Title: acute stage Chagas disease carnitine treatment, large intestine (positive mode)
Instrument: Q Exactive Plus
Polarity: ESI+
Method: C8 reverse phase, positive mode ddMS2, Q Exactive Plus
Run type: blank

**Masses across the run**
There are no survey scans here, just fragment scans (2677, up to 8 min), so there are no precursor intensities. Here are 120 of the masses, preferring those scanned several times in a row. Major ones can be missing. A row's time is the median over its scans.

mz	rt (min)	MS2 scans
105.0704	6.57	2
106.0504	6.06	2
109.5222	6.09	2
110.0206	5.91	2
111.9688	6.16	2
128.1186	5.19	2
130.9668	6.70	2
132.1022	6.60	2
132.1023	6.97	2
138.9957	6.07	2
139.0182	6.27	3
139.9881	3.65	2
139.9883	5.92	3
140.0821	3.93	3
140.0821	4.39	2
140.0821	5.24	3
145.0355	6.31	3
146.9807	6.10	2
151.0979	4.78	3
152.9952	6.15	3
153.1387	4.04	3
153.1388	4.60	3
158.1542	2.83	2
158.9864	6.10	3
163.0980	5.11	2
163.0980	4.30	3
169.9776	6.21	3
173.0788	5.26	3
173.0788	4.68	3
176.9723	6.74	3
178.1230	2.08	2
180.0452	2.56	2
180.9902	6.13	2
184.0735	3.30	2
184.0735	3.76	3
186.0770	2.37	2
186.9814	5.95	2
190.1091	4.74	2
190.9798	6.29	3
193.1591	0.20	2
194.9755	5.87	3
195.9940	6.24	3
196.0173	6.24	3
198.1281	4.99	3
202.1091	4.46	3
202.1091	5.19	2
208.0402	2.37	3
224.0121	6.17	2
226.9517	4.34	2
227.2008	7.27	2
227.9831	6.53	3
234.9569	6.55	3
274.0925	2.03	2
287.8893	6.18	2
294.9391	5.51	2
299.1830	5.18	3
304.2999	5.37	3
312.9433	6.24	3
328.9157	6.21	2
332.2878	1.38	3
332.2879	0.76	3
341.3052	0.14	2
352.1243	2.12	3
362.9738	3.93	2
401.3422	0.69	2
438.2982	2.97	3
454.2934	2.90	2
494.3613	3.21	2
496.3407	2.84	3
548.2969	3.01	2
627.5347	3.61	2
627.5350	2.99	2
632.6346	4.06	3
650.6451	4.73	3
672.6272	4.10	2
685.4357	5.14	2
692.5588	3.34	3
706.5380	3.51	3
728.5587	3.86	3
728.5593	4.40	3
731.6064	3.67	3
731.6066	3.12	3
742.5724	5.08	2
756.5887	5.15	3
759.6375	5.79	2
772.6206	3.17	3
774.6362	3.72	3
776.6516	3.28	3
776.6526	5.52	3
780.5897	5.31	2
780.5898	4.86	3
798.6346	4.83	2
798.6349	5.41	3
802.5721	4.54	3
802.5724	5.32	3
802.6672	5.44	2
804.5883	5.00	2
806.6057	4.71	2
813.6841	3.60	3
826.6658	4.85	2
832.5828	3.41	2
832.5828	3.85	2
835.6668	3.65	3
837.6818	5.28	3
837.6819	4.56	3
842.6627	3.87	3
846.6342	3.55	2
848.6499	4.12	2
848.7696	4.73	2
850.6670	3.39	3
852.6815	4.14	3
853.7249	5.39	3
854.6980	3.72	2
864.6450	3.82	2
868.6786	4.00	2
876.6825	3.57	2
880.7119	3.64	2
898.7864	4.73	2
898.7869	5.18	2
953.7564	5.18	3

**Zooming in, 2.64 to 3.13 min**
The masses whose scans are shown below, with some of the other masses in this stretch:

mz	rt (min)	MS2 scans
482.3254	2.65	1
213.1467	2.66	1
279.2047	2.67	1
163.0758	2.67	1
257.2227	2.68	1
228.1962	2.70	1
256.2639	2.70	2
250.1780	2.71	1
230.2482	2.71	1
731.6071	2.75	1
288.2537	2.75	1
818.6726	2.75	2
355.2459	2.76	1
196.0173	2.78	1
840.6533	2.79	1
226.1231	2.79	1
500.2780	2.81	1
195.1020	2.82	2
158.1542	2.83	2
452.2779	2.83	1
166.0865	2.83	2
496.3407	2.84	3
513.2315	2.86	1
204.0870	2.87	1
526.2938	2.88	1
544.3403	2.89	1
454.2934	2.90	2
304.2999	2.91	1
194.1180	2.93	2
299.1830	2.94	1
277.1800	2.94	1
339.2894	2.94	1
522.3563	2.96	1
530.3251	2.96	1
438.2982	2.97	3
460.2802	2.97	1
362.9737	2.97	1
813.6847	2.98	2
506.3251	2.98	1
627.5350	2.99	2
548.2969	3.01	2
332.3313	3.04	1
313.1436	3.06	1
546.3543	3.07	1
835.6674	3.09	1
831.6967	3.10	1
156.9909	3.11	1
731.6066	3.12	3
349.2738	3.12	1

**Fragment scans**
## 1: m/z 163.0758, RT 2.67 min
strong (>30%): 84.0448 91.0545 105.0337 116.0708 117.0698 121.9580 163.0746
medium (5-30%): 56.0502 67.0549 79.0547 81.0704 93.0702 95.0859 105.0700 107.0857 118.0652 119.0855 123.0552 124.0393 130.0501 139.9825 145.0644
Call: Precursor loses H2O to 145.0644, CO2 to 119.0855, CH2O2 to 117.0698. Fragments with one fitting formula: 123.0552 C6H7N2O+, 119.0855 C9H11+, 118.0652 C8H8N+, 117.0698 C9H9+, 107.0857 C8H11+, 105.0700 C8H9+, 93.0702 C7H9+, 91.0545 C7H7+, 81.0704 C6H9+, 79.0547 C6H7+, 67.0549 C5H7+. Often a marker: 91.0545 (benzyl or tropylium); isomers are possible.

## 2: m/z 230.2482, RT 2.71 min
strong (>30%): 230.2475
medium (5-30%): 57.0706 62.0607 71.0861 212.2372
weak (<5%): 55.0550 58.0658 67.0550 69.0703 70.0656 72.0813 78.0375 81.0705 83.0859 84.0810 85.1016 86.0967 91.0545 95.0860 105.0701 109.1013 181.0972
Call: Ion C14H32NO+, likely [M+H]+ of C14H31NO; structure open.
Peaks:
  m/z 230.2475 C14H32NO+ precursor
  m/z 212.2372 C14H30N+ loss of H2O
  m/z 109.1013 C8H13+
  m/z 95.0860 C7H11+
  m/z 86.0967 C5H12N+
  m/z 85.1016 C6H13+
  m/z 84.0810 C5H10N+
  m/z 83.0859 C6H11+
  m/z 81.0705 C6H9+
  m/z 72.0813 C4H10N+
  m/z 71.0861 C5H11+
  m/z 70.0656 C4H8N+
  m/z 69.0703 C5H9+
  m/z 67.0550 C5H7+
  m/z 62.0607 C2H8NO+
  m/z 58.0658 C3H8N+
  m/z 57.0706 C4H9+
  m/z 55.0550 C4H7+

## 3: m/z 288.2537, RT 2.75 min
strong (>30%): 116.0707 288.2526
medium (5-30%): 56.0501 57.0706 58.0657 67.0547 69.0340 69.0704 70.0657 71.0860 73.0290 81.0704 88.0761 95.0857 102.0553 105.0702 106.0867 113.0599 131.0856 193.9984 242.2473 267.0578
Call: Ion C16H34NO3+, likely [M+H]+ of C16H33NO3; structure open.
Candidates for C16H33NO3 [M+H]+, with the chance of each:
  2-(dodecylamino)-3-hydroxybutanoic acid, CCCCCCCCCCCCNC(C(=O)O)C(C)O: 30%
  CCCCCCCCCCCCCNC(CO)C(=O)O: 7%
  something else: 63%
Peaks:
  m/z 288.2526 C16H34NO3+ precursor
  m/z 131.0856 C10H11+
  m/z 116.0707 C5H10NO2+
  m/z 113.0599 C6H9O2+
  m/z 106.0867 C4H12NO2+
  m/z 105.0702 C8H9+
  m/z 102.0553 C4H8NO2+
  m/z 95.0857 C7H11+
  m/z 88.0761 C4H10NO+
  m/z 81.0704 C6H9+
  m/z 73.0290 C3H5O2+
  m/z 71.0860 C5H11+
  m/z 70.0657 C4H8N+
  m/z 69.0704 C5H9+
  m/z 69.0340 C4H5O+
  m/z 67.0547 C5H7+
  m/z 58.0657 C3H8N+
  m/z 57.0706 C4H9+
  m/z 56.0501 C3H6N+

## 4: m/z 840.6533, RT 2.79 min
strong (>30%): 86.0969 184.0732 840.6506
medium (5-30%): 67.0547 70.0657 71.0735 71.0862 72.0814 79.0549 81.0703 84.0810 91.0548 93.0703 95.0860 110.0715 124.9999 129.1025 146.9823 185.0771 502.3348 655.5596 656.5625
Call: Fragments with one fitting formula: 129.1025 C6H13N2O+, 110.0715 C5H8N3+, 95.0860 C7H11+, 93.0703 C7H9+, 91.0548 C7H7+, 86.0969 C5H12N+, 84.0810 C5H10N+, 81.0703 C6H9+, 79.0549 C6H7+, 72.0814 C4H10N+, 71.0862 C5H11+, 70.0657 C4H8N+, 67.0547 C5H7+. Often a marker: 70.0657 (proline immonium); isomers are possible.

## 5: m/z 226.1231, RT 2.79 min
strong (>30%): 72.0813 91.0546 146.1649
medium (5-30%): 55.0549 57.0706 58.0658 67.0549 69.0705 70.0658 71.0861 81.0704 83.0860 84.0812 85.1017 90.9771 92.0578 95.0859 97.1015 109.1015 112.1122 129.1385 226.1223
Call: Ion C15H16NO+, likely [M+H]+ of C15H15NO; structure open.
Peaks:
  m/z 226.1223 C15H16NO+ precursor
  m/z 95.0859 C7H11+
  m/z 91.0546 C7H7+
  m/z 84.0812 C5H10N+
  m/z 83.0860 C6H11+
  m/z 81.0704 C6H9+
  m/z 72.0813 C4H10N+
  m/z 71.0861 C5H11+
  m/z 70.0658 C4H8N+
  m/z 69.0705 C5H9+
  m/z 67.0549 C5H7+
  m/z 58.0658 C3H8N+
  m/z 57.0706 C4H9+
  m/z 55.0549 C4H7+

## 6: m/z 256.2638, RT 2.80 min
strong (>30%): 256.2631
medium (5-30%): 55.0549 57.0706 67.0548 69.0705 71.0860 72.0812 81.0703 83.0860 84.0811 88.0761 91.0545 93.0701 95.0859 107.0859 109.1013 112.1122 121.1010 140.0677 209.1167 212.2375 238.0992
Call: The ion is C16H34NO+.
Peaks:
  m/z 256.2631 C16H34NO+ precursor
  m/z 212.2375 C14H30N+ loss of C2H4O
  m/z 109.1013 C8H13+
  m/z 107.0859 C8H11+
  m/z 95.0859 C7H11+
  m/z 93.0701 C7H9+
  m/z 83.0860 C6H11+
  m/z 81.0703 C6H9+
  m/z 71.0860 C5H11+
  m/z 69.0705 C5H9+
  m/z 67.0548 C5H7+
  m/z 57.0706 C4H9+
  m/z 55.0549 C4H7+

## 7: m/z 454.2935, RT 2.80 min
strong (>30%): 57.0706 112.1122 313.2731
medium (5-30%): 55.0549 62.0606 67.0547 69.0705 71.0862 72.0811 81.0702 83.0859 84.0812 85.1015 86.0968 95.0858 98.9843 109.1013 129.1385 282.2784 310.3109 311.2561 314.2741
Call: The ion is C21H45NO7P+. Class: Glycerophospholipids.
Peaks:
  m/z 310.3109 C20H40NO+
  m/z 112.1122 C7H14N+
  m/z 109.1013 C8H13+
  m/z 98.9843 H4O4P+
  m/z 95.0858 C7H11+
  m/z 86.0968 C5H12N+
  m/z 85.1015 C6H13+
  m/z 84.0812 C5H10N+
  m/z 83.0859 C6H11+
  m/z 81.0702 C6H9+
  m/z 72.0811 C4H10N+
  m/z 71.0862 C5H11+
  m/z 69.0705 C5H9+
  m/z 67.0547 C5H7+
  m/z 62.0606 C2H8NO+
  m/z 57.0706 C4H9+
  m/z 55.0549 C4H7+

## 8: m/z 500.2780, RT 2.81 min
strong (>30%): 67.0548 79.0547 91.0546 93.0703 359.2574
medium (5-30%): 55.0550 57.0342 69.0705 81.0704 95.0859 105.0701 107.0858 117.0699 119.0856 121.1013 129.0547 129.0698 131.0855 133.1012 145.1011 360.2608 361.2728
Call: [M+H]+ of LPE 20:5, C25H42NO7P (rule-based lipid annotation). The chain is known only by its carbons and double bonds.
Peaks:
  m/z 145.1011 C11H13+
  m/z 133.1012 C10H13+
  m/z 131.0855 C10H11+
  m/z 129.0698 C10H9+
  m/z 129.0547 C6H9O3+
  m/z 119.0856 C9H11+
  m/z 117.0699 C9H9+
  m/z 107.0858 C8H11+
  m/z 105.0701 C8H9+
  m/z 95.0859 C7H11+
  m/z 93.0703 C7H9+
  m/z 91.0546 C7H7+
  m/z 81.0704 C6H9+
  m/z 79.0547 C6H7+
  m/z 69.0705 C5H9+
  m/z 67.0548 C5H7+
  m/z 57.0342 C3H5O+
  m/z 55.0550 C4H7+

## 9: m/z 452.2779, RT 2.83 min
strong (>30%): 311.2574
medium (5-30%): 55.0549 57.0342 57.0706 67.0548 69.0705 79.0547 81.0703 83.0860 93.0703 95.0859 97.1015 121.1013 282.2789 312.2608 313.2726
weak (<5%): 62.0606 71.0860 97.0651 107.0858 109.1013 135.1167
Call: lysophosphatidylethanolamine; LPE 16:1; C21H42NO7P; [M+H]+. The chain is known only by its carbons and double bonds.
Peaks:
  m/z 282.2789 C18H36NO+
  m/z 135.1167 C10H15+
  m/z 107.0858 C8H11+
  m/z 97.1015 C7H13+
  m/z 95.0859 C7H11+
  m/z 93.0703 C7H9+
  m/z 83.0860 C6H11+
  m/z 81.0703 C6H9+
  m/z 79.0547 C6H7+
  m/z 69.0705 C5H9+
  m/z 67.0548 C5H7+
  m/z 57.0706 C4H9+
  m/z 57.0342 C3H5O+
  m/z 55.0549 C4H7+

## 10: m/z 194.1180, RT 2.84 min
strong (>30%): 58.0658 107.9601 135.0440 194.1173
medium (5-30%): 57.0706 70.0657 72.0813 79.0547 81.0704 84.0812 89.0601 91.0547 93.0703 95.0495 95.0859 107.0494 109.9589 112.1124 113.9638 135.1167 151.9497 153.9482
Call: The ion is C11H16NO2+.
Peaks:
  m/z 194.1173 C11H16NO2+ precursor
  m/z 135.1167 C10H15+ loss of CHNO2
  m/z 135.0440 C8H7O2+ loss of C3H9N
  m/z 112.1124 C7H14N+ loss of C4H2O2
  m/z 107.0494 C7H7O+ loss of C4H9NO
  m/z 95.0859 C7H11+ loss of C4H5NO2
  m/z 95.0495 C6H7O+ loss of C5H9NO
  m/z 93.0703 C7H9+
  m/z 91.0547 C7H7+
  m/z 84.0812 C5H10N+
  m/z 81.0704 C6H9+
  m/z 79.0547 C6H7+
  m/z 72.0813 C4H10N+
  m/z 70.0657 C4H8N+
  m/z 58.0658 C3H8N+
  m/z 57.0706 C4H9+

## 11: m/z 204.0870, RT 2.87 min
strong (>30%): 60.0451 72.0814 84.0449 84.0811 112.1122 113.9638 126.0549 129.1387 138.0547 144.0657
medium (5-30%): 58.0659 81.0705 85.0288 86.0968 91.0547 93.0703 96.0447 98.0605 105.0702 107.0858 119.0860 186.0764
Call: The ion is C8H14NO5+.
Peaks:
  m/z 186.0764 C8H12NO4+ loss of H2O
  m/z 144.0657 C6H10NO3+ loss of C2H4O2
  m/z 138.0547 C7H8NO2+
  m/z 126.0549 C6H8NO2+ loss of C2H6O3
  m/z 98.0605 C5H8NO+
  m/z 96.0447 C5H6NO+
  m/z 93.0703 C7H9+
  m/z 91.0547 C7H7+
  m/z 86.0968 C5H12N+
  m/z 85.0288 C4H5O2+
  m/z 84.0811 C5H10N+
  m/z 84.0449 C4H6NO+
  m/z 81.0705 C6H9+
  m/z 72.0814 C4H10N+
  m/z 60.0451 C2H6NO+
  m/z 58.0659 C3H8N+

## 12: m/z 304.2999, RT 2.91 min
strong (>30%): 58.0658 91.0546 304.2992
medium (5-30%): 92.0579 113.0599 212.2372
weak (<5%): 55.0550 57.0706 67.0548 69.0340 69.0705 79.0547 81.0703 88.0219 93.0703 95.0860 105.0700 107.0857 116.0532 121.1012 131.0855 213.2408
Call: [M]+ of C21H38N: Benzododecinium, CCCCCCCCCCCC[N+](C)(C)Cc1ccccc1, or an isomer much like it. Class: Benzene and substituted derivatives.
Candidates for C21H38N [M]+, with the chance of each:
  Benzododecinium, CCCCCCCCCCCC[N+](C)(C)Cc1ccccc1: 47%
  something else: 53%
Peaks:
  m/z 304.2992 C21H38N+ precursor
  m/z 212.2372 C14H30N+ loss of C7H8
  m/z 91.0546 C7H7+
  m/z 67.0548 C5H7+
  m/z 58.0658 C3H8N+

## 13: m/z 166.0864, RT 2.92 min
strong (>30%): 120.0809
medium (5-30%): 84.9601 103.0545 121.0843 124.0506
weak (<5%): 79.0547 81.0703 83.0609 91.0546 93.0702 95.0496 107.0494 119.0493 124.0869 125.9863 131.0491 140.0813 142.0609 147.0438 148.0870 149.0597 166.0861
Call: Formula C9H11NO2, ion [M+H]+. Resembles Phenylalanine (NC(Cc1ccccc1)C(=O)O) but not peak for peak; possibly an isomer. Belongs to Carboxylic acids and derivatives.
Peaks:
  m/z 166.0861 C9H12NO2+ precursor
  m/z 131.0491 C9H7O+ loss of H2O + NH3
  m/z 120.0809 C8H10N+ loss of CH2O2
  m/z 107.0494 C7H7O+ loss of C2H5NO
  m/z 103.0545 C8H7+ loss of CH5NO2
  m/z 93.0702 C7H9+ loss of C2H3NO2
  m/z 91.0546 C7H7+ loss of C2H5NO2
  m/z 79.0547 C6H7+ loss of C3H5NO2

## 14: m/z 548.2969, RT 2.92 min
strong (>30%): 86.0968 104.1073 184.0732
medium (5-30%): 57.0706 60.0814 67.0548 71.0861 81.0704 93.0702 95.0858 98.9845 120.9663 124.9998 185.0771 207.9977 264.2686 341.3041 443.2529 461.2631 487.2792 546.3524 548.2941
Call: The ion is C24H48NNaO9P+. Class: Glycerophospholipids. This ion alone may not settle the call.
Peaks:
  m/z 548.2941 C24H48NNaO9P+ precursor
  m/z 264.2686 C18H34N+
  m/z 207.9977 C3H8NNaO6P+
  m/z 104.1073 C5H14NO+
  m/z 95.0858 C7H11+
  m/z 93.0702 C7H9+
  m/z 86.0968 C5H12N+
  m/z 81.0704 C6H9+
  m/z 71.0861 C5H11+
  m/z 67.0548 C5H7+
  m/z 60.0814 C3H10N+
  m/z 57.0706 C4H9+

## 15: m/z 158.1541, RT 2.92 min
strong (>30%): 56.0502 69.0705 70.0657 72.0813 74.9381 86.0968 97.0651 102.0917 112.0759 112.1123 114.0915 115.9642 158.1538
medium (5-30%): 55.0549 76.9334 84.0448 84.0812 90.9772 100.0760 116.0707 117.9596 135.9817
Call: Ion C9H20NO+, likely [M+H]+ of C9H19NO; structure open.
Peaks:
  m/z 158.1538 C9H20NO+ precursor
  m/z 114.0915 C6H12NO+ loss of C3H8
  m/z 112.1123 C7H14N+ loss of C2H6O
  m/z 102.0917 C5H12NO+ loss of C4H8
  m/z 100.0760 C5H10NO+ loss of C4H10
  m/z 86.0968 C5H12N+ loss of C4H8O
  m/z 84.0812 C5H10N+ loss of C4H10O
  m/z 72.0813 C4H10N+ loss of C5H10O
  m/z 70.0657 C4H8N+ loss of C5H12O
  m/z 69.0705 C5H9+ loss of C4H11NO
  m/z 56.0502 C3H6N+
  m/z 55.0549 C4H7+

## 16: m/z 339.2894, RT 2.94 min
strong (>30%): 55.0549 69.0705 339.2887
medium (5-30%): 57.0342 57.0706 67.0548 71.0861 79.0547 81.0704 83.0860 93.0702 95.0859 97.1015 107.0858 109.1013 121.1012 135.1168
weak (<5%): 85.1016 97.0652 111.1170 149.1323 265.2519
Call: The ion is C21H39O3+. Class: Glycerolipids.
Peaks:
  m/z 339.2887 C21H39O3+ precursor
  m/z 149.1323 C11H17+
  m/z 135.1168 C10H15+
  m/z 111.1170 C8H15+
  m/z 109.1013 C8H13+
  m/z 107.0858 C8H11+
  m/z 97.1015 C7H13+
  m/z 97.0652 C6H9O+
  m/z 95.0859 C7H11+
  m/z 93.0702 C7H9+
  m/z 85.1016 C6H13+
  m/z 83.0860 C6H11+
  m/z 81.0704 C6H9+
  m/z 79.0547 C6H7+
  m/z 71.0861 C5H11+
  m/z 69.0705 C5H9+
  m/z 67.0548 C5H7+
  m/z 57.0706 C4H9+
  m/z 57.0342 C3H5O+
  m/z 55.0549 C4H7+

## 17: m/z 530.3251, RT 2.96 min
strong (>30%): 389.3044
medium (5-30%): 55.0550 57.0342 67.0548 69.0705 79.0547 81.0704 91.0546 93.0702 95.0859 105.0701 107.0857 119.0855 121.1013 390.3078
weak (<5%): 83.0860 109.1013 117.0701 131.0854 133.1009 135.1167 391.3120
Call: Fragments are those of a lysophosphatidylethanolamine. Mass fits LPE 22:4, C27H48NO7P, as [M+H]+. The chain is known only by its carbons and double bonds.
Peaks:
  m/z 133.1009 C10H13+
  m/z 119.0855 C9H11+
  m/z 109.1013 C8H13+
  m/z 107.0857 C8H11+
  m/z 105.0701 C8H9+
  m/z 95.0859 C7H11+
  m/z 93.0702 C7H9+
  m/z 91.0546 C7H7+
  m/z 81.0704 C6H9+
  m/z 79.0547 C6H7+
  m/z 69.0705 C5H9+
  m/z 67.0548 C5H7+
  m/z 57.0342 C3H5O+
  m/z 55.0550 C4H7+

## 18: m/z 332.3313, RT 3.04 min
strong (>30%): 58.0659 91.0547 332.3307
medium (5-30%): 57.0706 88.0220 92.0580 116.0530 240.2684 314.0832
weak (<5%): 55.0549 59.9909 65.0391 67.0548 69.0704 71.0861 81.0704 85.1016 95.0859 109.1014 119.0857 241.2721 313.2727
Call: [M]+ of C23H42N: Benzyl-dimethyl-tetradecylammonium, CCCCCCCCCCCCCC[N+](C)(C)Cc1ccccc1, or an isomer much like it. Class: Benzene and substituted derivatives.
Candidates for C23H42N [M]+, with the chance of each:
  Benzyl-dimethyl-tetradecylammonium, CCCCCCCCCCCCCC[N+](C)(C)Cc1ccccc1: 44%
  something else: 56%
Peaks:
  m/z 332.3307 C23H42N+ precursor
  m/z 240.2684 C16H34N+ loss of C7H8
  m/z 91.0547 C7H7+
  m/z 58.0659 C3H8N+
  m/z 57.0706 C4H9+

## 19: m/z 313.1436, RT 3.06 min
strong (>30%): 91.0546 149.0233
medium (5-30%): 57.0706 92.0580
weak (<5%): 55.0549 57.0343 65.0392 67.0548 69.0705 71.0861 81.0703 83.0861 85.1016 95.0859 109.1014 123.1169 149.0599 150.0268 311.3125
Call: The ion is C19H21O4+. Class: Benzene and substituted derivatives.
Peaks:
  m/z 149.0233 C8H5O3+
  m/z 95.0859 C7H11+
  m/z 91.0546 C7H7+
  m/z 71.0861 C5H11+
  m/z 57.0706 C4H9+

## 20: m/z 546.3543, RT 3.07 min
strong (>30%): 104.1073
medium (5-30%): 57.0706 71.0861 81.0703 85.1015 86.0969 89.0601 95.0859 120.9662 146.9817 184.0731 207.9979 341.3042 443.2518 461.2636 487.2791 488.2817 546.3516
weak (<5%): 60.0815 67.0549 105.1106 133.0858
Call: C26H54NO7P, [M+Na]+: LPC 18:0 or an isomer (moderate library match). The spectrum gives chain length, not branching or attachment site. (lysophosphatidylcholine).
Peaks:
  m/z 546.3516 C26H54NNaO7P+ precursor
  m/z 146.9817 C2H5NaO4P+
  m/z 104.1073 C5H14NO+
  m/z 95.0859 C7H11+
  m/z 86.0969 C5H12N+
  m/z 85.1015 C6H13+
  m/z 81.0703 C6H9+
  m/z 71.0861 C5H11+
  m/z 60.0815 C3H10N+
  m/z 57.0706 C4H9+

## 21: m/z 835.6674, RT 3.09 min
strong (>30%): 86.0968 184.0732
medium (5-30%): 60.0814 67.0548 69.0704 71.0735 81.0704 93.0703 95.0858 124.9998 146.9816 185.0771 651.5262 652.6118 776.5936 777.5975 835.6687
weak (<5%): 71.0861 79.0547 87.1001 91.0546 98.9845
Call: The ion is C47H93N2NaO6P+. Class: Sphingolipids.
Peaks:
  m/z 835.6687 C47H93N2NaO6P+ precursor
  m/z 776.5936 C44H84NNaO6P+ loss of C3H9N
  m/z 146.9816 C2H5NaO4P+
  m/z 95.0858 C7H11+
  m/z 93.0703 C7H9+
  m/z 91.0546 C7H7+
  m/z 86.0968 C5H12N+
  m/z 81.0704 C6H9+
  m/z 79.0547 C6H7+
  m/z 69.0704 C5H9+
  m/z 67.0548 C5H7+
  m/z 60.0814 C3H10N+

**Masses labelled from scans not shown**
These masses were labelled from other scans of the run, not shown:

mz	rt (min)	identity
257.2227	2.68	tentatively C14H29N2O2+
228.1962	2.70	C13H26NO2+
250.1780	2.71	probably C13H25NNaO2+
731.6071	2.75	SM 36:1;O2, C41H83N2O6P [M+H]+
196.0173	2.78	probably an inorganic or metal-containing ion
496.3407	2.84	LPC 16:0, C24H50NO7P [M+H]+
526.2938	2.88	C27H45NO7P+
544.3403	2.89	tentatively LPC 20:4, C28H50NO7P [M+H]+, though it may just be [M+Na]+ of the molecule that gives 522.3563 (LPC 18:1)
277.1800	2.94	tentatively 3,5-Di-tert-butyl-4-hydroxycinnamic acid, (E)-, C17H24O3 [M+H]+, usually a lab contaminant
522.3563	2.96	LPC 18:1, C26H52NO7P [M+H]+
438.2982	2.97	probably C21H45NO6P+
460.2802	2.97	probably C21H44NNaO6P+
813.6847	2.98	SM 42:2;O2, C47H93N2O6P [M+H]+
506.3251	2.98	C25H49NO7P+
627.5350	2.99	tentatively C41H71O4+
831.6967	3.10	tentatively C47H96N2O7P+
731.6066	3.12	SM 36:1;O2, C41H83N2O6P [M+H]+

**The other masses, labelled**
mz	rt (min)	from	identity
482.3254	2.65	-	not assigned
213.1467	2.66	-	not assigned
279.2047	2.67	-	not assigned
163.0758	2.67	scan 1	not assigned
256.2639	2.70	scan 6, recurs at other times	C16H34NO+ (perhaps background, or a peak's tail)
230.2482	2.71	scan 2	probably C14H31NO [M+H]+
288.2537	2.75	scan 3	probably C16H33NO3 [M+H]+
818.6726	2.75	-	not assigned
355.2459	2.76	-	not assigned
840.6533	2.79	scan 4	not assigned
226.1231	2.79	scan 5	probably C15H15NO [M+H]+
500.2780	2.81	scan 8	LPE 20:5, C25H42NO7P [M+H]+
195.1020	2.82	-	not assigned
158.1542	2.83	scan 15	probably C9H19NO [M+H]+
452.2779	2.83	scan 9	LPE 16:1, C21H42NO7P [M+H]+
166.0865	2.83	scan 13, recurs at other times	tentatively Phenylalanine or an isomer, C9H11NO2 [M+H]+ (perhaps background, or a peak's tail)
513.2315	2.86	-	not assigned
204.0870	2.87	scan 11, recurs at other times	C8H14NO5+ (perhaps background, or a peak's tail)
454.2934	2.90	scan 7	C21H45NO7P+
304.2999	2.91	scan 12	Benzododecinium or an isomer, C21H38N [M]+, usually a lab contaminant
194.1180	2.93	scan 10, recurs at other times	C11H16NO2+ (perhaps background, or a peak's tail)
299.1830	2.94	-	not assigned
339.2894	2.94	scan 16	C21H39O3+
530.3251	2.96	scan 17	LPE 22:4, C27H48NO7P [M+H]+
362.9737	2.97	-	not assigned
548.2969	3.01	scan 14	probably C24H48NNaO9P+
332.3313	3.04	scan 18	Benzyl-dimethyl-tetradecylammonium or an isomer, C23H42N [M]+, usually a lab contaminant
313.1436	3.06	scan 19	C19H21O4+
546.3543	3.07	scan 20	tentatively LPC 18:0 or an isomer, C26H54NO7P [M+Na]+
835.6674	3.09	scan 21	C47H93N2NaO6P+
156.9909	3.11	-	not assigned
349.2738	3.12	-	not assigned